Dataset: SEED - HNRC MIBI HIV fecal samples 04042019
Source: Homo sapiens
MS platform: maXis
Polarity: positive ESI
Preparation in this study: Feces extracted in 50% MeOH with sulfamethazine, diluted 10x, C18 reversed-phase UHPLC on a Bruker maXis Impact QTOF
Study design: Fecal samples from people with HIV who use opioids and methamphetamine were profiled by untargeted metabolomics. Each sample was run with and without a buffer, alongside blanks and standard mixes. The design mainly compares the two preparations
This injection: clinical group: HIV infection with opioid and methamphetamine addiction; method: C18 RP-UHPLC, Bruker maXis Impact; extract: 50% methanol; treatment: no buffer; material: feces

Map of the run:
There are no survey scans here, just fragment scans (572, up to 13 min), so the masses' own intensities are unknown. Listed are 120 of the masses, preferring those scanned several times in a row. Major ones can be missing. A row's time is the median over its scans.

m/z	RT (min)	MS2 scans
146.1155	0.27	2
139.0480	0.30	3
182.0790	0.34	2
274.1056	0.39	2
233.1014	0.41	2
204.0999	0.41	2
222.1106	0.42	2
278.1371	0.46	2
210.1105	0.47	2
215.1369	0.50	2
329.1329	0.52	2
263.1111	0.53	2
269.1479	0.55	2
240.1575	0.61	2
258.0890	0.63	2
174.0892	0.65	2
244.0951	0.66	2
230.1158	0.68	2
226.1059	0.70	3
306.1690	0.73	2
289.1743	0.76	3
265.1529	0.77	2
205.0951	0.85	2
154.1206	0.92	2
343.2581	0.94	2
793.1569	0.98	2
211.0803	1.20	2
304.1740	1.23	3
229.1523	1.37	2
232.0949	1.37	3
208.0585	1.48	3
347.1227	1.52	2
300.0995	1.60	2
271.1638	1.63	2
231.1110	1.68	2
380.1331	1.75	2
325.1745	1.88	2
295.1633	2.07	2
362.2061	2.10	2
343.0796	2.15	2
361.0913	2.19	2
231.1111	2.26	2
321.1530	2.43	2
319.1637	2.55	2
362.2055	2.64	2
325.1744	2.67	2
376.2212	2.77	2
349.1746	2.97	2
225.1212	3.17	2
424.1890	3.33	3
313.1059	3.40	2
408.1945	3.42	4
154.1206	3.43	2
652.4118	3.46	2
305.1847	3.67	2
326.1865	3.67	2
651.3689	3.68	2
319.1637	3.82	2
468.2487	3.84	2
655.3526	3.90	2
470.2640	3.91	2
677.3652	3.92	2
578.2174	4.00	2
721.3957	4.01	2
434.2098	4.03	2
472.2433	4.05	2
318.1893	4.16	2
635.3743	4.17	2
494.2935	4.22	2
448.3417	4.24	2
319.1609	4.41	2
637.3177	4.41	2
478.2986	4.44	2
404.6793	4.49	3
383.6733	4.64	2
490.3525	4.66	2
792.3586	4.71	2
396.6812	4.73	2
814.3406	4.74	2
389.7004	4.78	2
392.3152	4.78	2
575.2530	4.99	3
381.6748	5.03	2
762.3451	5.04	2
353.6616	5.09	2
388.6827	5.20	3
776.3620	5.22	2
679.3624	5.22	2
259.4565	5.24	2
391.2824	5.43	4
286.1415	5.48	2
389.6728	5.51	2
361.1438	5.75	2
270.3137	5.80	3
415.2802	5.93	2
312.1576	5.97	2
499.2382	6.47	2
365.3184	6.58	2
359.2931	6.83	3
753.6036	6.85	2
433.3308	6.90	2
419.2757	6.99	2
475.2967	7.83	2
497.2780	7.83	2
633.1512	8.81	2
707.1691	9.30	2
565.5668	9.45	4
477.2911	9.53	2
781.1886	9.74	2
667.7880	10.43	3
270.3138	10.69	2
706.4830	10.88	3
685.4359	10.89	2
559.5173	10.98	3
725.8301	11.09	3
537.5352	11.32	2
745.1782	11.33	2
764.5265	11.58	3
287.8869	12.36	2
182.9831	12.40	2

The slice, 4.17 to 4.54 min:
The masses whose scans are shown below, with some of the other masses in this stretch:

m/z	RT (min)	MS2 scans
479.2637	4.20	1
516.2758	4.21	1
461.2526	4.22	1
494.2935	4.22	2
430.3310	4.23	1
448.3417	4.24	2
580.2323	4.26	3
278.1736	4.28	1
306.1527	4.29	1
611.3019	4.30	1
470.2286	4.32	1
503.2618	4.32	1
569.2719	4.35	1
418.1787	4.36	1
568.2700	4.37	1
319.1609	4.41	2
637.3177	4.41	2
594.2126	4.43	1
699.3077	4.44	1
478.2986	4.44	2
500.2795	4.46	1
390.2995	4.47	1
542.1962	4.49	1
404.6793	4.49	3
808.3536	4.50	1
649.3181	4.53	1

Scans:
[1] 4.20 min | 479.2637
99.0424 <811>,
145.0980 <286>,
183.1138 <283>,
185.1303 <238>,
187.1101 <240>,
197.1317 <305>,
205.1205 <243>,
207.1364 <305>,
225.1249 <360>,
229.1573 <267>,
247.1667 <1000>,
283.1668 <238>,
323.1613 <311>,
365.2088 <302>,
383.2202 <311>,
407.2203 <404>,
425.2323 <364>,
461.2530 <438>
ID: Ion C26H39O8+, likely [M+H]+ of C26H38O8; structure open. (p = 0.81).
Peak formulas, by exact mass:
  99.0424 C5H7O2+
  183.1138 C14H15+
  185.1303 C14H17+
  187.1101 C13H15O+
  197.1317 C15H17+
  205.1205 C13H17O2+
  207.1364 C13H19O2+
  225.1249 C16H17O+
  229.1573 C16H21O+
  247.1667 C16H23O2+
  283.1668 C19H23O2+
  365.2088 C24H29O3+
  383.2202 C24H31O4+
  407.2203 C26H31O4+
Ranked candidates for C26H38O8 [M+H]+:
  C=C1CC2C(C)(CCC(=O)O)C(C(C)(C)O)CCC2(C)C2C(=O)OC(C)(C(=O)OC)C(=O)C12C: 0.18
  C=C1CC2C(C)(CCC(=O)O)C(C(C)(C)O)CCC2(C)C2(C(=O)OC)C(=O)C(C)(O)C(=O)C12C: 0.04
  something else: 0.78

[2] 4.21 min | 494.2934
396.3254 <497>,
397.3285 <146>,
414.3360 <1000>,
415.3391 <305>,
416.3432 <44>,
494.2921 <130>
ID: Ion formula probably C27H44NO5S+. This scan alone may not settle the call.

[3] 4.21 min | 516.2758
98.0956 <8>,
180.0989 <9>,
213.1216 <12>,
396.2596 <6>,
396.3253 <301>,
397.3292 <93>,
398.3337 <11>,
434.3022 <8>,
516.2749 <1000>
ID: Ion formula probably C27H43NNaO5S+. Another ion of the same compound would help confirm this.

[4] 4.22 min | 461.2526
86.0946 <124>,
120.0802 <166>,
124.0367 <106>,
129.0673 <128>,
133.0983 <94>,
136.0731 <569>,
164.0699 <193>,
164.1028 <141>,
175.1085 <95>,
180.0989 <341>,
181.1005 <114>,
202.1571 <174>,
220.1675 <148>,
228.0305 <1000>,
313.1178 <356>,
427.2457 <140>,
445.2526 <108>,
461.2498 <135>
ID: Low-mass fragments fit 120.0802 C8H10N+, 86.0946 C5H12N+. Formula candidates: C27H33N4O3+ 0.10. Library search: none.

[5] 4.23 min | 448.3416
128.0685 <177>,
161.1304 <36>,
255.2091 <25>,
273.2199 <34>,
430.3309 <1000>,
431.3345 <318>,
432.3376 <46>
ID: Composition C27H46NO4+; not identified further.

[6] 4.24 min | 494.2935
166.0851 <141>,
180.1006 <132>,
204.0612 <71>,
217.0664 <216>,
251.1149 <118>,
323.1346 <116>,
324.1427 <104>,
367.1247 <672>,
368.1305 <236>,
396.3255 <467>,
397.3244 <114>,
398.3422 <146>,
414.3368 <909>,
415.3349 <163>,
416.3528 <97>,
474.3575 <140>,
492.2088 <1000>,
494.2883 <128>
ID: Ion formula probably C27H44NO5S+. This scan alone may not settle the call.

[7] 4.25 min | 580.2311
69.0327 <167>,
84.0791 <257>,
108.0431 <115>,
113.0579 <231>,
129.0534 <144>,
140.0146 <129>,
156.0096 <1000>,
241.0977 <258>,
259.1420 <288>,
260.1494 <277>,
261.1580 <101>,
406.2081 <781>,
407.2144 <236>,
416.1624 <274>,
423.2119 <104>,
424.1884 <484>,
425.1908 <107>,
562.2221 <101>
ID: Low-mass fragments fit 84.0791 C5H10N+. Formula candidates: C30H39NNaO7S+ 0.38; C32H40NO5P2+ 0.17. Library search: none.

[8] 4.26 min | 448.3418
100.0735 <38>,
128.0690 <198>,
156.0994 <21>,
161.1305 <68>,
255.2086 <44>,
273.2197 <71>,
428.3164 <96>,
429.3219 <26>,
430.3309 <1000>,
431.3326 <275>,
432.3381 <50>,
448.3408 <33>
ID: Composition C27H46NO4+; not identified further.

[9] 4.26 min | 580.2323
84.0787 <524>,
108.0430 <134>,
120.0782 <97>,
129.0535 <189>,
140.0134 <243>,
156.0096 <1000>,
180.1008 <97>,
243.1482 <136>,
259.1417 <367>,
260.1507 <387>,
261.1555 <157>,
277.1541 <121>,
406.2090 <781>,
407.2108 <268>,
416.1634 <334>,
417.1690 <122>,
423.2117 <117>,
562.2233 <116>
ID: Ion formula probably C27H38N3O9S+. (p = 0.55).
Peak formulas, by exact mass:
  84.0787 C5H10N+
  108.0430 C6H6NO+
  120.0782 C8H10N+
  129.0535 C6H9O3+
  156.0096 C6H6NO2S+
  180.1008 C10H14NO2+
  259.1417 C15H19N2O2+
Ranked candidates for C27H37N3O9S [M+H]+:
  CC(C)(O)CN(CC(O)C(Cc1ccccc1)NC(=O)OC1COC2OCC(O)C12)S(=O)(=O)c1ccc(N)cc1 (in silico): 0.15
  something else: 0.85

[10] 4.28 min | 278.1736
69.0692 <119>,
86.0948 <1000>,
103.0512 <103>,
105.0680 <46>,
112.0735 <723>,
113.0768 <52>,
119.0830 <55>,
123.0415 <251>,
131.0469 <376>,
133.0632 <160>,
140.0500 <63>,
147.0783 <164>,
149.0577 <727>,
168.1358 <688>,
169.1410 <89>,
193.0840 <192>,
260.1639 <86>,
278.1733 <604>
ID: Likely O=C(CCCCc1ccc(O)c(O)c1)N1CCCCC1 (C16H23NO3, [M+H]+). (p = 0.75). Likely class: Piperidines.
Peak formulas, by exact mass:
  69.0692 C5H9+
  86.0948 C5H12N+ (piece *N1CCCCC1)
  105.0680 C8H9+
  112.0735 C6H10NO+ (piece *C(=O)N1CCCCC1)
  119.0830 C9H11+
  123.0415 C7H7O2+ (piece *Cc1ccc(O)c(O)c1)
  131.0469 C9H7O+
  133.0632 C9H9O+
  147.0783 C10H11O+
  149.0577 C9H9O2+
  168.1358 C10H18NO+ (piece *CCCCC(=O)N1CCCCC1)
  193.0840 C11H13O3+ (piece *C(=O)CCCCc1ccc(O)c(O)c1)
  260.1639 C16H22NO2+
  278.1733 precursor
Ranked candidates for C16H23NO3 [M+H]+:
  O=C(CCCCc1ccc(O)c(O)c1)N1CCCCC1: 0.75
  something else: 0.25

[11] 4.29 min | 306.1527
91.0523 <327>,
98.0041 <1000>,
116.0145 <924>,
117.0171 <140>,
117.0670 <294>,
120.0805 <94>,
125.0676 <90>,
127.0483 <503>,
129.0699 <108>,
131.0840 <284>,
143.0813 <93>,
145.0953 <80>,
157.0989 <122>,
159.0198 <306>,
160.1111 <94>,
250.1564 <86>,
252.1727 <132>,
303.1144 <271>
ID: Ion formula probably C12H21N5NaO3+. The call may need more than this one scan.

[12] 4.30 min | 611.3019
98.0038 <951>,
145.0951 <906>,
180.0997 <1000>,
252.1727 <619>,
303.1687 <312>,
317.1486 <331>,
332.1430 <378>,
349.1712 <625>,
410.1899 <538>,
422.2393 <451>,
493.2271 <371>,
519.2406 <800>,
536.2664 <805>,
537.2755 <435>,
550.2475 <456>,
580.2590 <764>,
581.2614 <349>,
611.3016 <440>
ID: Neutral losses: CH5N to 580.2590, C2H5NO2 to 536.2664. Low-mass fragments fit 145.0951 C6H13N2O2+. Formula: undetermined. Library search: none.

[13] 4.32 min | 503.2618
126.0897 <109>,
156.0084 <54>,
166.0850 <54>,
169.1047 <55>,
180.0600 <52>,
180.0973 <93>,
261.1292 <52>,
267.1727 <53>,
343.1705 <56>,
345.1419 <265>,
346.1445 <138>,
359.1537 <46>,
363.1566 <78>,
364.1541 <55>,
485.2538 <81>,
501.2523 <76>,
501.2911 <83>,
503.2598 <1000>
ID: Formula: undetermined. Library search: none.

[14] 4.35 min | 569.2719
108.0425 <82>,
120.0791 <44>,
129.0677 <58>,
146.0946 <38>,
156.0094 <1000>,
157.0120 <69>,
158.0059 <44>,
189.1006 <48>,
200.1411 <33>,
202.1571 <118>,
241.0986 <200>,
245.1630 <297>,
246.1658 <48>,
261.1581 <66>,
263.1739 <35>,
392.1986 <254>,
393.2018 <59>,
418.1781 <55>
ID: Ion formula probably C27H42N3O8S+. The selected precursor is its M+1 isotope peak. (p = 0.54)

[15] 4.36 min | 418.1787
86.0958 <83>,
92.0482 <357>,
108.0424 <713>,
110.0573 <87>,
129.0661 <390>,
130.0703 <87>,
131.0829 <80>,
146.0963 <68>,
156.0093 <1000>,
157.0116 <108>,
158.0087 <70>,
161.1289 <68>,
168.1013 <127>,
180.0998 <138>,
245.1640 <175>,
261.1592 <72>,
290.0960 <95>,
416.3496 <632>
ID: [M+H]+ of C21H27N3O4S; best candidate, uncertain: CC(C)CN(CC1OC(=O)NC1Cc1ccccc1)S(=O)(=O)c1ccc(N)cc1. (p = 0.54). Likely class: Benzene and substituted derivatives.
Peak formulas, by exact mass:
  86.0958 C5H12N+
  92.0482 C6H6N+
  108.0424 C6H6NO+
  131.0829 C10H11+
  146.0963 C10H12N+
  156.0093 C6H6NO2S+
  168.1013 C9H14NO2+
  180.0998 C10H14NO2+
  290.0960 C19H16NS+
Ranked candidates for C21H27N3O4S [M+H]+:
  CC(C)CN(CC1OC(=O)NC1Cc1ccccc1)S(=O)(=O)c1ccc(N)cc1: 0.54
  CC(C)CN(CC(O)C(Cc1ccccc1)N=C=O)S(=O)(=O)c1ccc(N)cc1: 0.07
  something else: 0.39

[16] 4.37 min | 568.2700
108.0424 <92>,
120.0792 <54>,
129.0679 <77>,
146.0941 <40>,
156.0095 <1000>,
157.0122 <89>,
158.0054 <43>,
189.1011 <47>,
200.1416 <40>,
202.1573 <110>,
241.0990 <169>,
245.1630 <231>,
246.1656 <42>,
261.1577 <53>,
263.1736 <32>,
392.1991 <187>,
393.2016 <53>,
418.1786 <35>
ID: Ion C27H42N3O8S+, likely [M+H]+ of C27H41N3O8S; structure open. (p = 0.70). Likely class: Benzene and substituted derivatives.
Peak formulas, by exact mass:
  108.0424 C6H6NO+
  120.0792 C8H10N+
  129.0679 C10H9+
  156.0095 C6H6NO2S+
  189.1011 C11H13N2O+
  202.1573 C14H20N+
  245.1630 C15H21N2O+
  261.1577 C15H21N2O2+

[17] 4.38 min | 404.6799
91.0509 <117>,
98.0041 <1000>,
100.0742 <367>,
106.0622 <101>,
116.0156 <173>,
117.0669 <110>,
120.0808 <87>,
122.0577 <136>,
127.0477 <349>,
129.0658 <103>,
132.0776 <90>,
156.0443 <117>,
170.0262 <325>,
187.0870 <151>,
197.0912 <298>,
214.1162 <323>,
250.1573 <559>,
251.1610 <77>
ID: Low-mass fragments fit 120.0808 C8H10N+. Formula: undetermined. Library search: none.

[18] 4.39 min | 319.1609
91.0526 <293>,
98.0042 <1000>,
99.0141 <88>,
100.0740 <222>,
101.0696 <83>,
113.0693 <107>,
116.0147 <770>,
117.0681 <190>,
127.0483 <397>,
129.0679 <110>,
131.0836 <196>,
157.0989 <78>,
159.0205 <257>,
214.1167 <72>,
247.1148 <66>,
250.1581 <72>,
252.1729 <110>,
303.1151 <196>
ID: Low-mass fragments fit 101.0696 C4H9N2O+. Formula: undetermined. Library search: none.

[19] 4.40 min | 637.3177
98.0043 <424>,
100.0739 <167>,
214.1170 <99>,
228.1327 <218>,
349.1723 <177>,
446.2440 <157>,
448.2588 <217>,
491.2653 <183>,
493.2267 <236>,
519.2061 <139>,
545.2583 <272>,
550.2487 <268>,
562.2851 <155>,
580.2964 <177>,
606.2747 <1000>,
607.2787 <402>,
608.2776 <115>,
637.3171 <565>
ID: Neutral losses: CH5N to 606.2747, C2H5NO2 to 562.2851. Formula: undetermined. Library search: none.

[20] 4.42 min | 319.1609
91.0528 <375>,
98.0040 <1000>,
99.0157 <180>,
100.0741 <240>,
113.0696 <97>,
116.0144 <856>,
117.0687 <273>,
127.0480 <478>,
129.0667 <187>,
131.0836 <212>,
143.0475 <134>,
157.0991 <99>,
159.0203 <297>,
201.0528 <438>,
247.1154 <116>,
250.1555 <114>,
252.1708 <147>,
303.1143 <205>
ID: Low-mass fragments fit 117.0687 C9H9+, 113.0696 C5H9N2O+. Formula: undetermined. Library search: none.

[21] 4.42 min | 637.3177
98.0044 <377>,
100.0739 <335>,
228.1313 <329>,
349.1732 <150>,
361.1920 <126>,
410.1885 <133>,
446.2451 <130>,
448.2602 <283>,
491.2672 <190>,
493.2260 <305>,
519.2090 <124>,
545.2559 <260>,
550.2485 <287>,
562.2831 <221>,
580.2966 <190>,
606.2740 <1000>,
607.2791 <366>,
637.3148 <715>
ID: Composition C33H45N6O5S+; not identified further. (p = 0.97). Likely class: Carboxylic acids and derivatives.
Peak formulas, by exact mass:
  98.0044 C4H4NS+
  100.0739 C5H10NO+
  228.1313 C10H18N3O3+
  519.2090 C27H31N6O3S+
  545.2559 C31H37N4O3S+
  637.3148 precursor

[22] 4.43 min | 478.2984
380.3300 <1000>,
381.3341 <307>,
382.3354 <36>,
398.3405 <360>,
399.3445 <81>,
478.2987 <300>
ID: Ion formula probably C27H44NO4S+. (p = 0.63). Likely class: Steroids and steroid derivatives.
Peak formulas, by exact mass:
  380.3300 C27H42N+
  398.3405 C27H44NO+
  478.2987 precursor

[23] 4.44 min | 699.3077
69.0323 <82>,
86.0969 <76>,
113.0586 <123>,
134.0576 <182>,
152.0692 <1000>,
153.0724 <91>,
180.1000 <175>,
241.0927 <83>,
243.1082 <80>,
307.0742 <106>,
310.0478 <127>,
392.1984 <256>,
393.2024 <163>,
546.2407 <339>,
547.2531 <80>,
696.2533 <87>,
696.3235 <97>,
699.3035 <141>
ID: Low-mass fragments fit 86.0969 C5H12N+. Formula: undetermined. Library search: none.

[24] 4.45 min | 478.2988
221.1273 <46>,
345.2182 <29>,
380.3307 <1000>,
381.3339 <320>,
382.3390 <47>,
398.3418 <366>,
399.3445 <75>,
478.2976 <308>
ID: Ion formula probably C27H44NO4S+. This scan alone may not settle the call.

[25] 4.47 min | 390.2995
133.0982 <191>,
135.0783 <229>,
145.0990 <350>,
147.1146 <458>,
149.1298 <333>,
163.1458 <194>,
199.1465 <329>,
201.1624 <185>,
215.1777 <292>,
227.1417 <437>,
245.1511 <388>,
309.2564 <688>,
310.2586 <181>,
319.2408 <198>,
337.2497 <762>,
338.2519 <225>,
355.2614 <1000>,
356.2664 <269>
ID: Ion formula probably C24H40NO3+. (p = 0.80). Likely class: Steroids and steroid derivatives.
Peak formulas, by exact mass:
  135.0783 C9H11O+
  145.0990 C11H13+
  147.1146 C11H15+
  149.1298 C11H17+
  163.1458 C12H19+
  199.1465 C15H19+
  201.1624 C15H21+
  215.1777 C16H23+
  245.1511 C16H21O2+
  309.2564 C23H33+
  319.2408 C24H31+
  337.2497 C24H33O+
  355.2614 C24H35O2+

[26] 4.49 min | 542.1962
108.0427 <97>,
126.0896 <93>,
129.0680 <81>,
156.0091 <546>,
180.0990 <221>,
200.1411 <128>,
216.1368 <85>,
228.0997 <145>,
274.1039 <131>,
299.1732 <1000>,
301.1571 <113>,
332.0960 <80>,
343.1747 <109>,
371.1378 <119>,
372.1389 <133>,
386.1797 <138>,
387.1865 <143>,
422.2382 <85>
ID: Formula: undetermined. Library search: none.

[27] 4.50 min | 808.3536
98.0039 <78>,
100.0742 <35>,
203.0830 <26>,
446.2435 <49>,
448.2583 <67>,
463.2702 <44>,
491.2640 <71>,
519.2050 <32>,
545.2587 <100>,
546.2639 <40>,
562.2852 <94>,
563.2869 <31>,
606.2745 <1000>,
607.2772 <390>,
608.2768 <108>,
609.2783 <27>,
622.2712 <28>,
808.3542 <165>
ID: Ion C40H54N7O7S2+, likely [M+H]+ of C40H53N7O7S2; structure open. (p = 0.87). Likely class: Carboxylic acids and derivatives.
Peak formulas, by exact mass:
  98.0039 C4H4NS+
Ranked candidates for C40H53N7O7S2 [M+H]+:
  CN(Cc1csc(C(C)(C)OO)n1)C(=O)NC(CCN1CCOCC1)C(=O)NC(CCC(Cc1ccccc1)NC(=O)OCc1cncs1)Cc1ccccc1 (in silico): 0.08
  CN(Cc1csc(C(C)(O)CO)n1)C(=O)NC(CCN1CCOCC1)C(=O)NC(CCC(Cc1ccccc1)NC(=O)OCc1cncs1)Cc1ccccc1 (in silico): 0.07
  something else: 0.85

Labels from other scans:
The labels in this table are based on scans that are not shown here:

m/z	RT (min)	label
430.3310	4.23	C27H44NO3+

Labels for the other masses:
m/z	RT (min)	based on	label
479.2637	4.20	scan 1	probably C26H38O8 [M+H]+
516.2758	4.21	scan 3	tentatively C27H43NNaO5S+
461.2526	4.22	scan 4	no label
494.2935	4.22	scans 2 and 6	tentatively C27H44NO5S+
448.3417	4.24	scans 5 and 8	probably C27H46NO4+
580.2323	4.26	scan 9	tentatively C27H38N3O9S+
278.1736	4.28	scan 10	likely O=C(CCCCc1ccc(O)c(O)c1)N1CCCCC1, C16H23NO3 [M+H]+
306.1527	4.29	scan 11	tentatively C12H21N5NaO3+
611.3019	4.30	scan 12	no label
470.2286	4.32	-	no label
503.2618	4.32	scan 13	no label
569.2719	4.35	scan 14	perhaps an isotope peak of C27H42N3O8S+
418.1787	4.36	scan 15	tentatively CC(C)CN(CC1OC(=O)NC1Cc1ccccc1)S(=O)(=O)c1ccc(N)cc1, C21H27N3O4S [M+H]+
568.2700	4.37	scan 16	probably C27H41N3O8S [M+H]+
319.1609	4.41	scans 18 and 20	no label
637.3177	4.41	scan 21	C33H45N6O5S+
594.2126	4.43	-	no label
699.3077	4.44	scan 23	no label
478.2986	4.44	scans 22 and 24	tentatively C27H44NO4S+
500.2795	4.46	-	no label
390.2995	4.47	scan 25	tentatively C24H40NO3+
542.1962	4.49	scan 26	no label
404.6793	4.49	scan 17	no label
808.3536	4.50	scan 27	probably C40H53N7O7S2 [M+H]+
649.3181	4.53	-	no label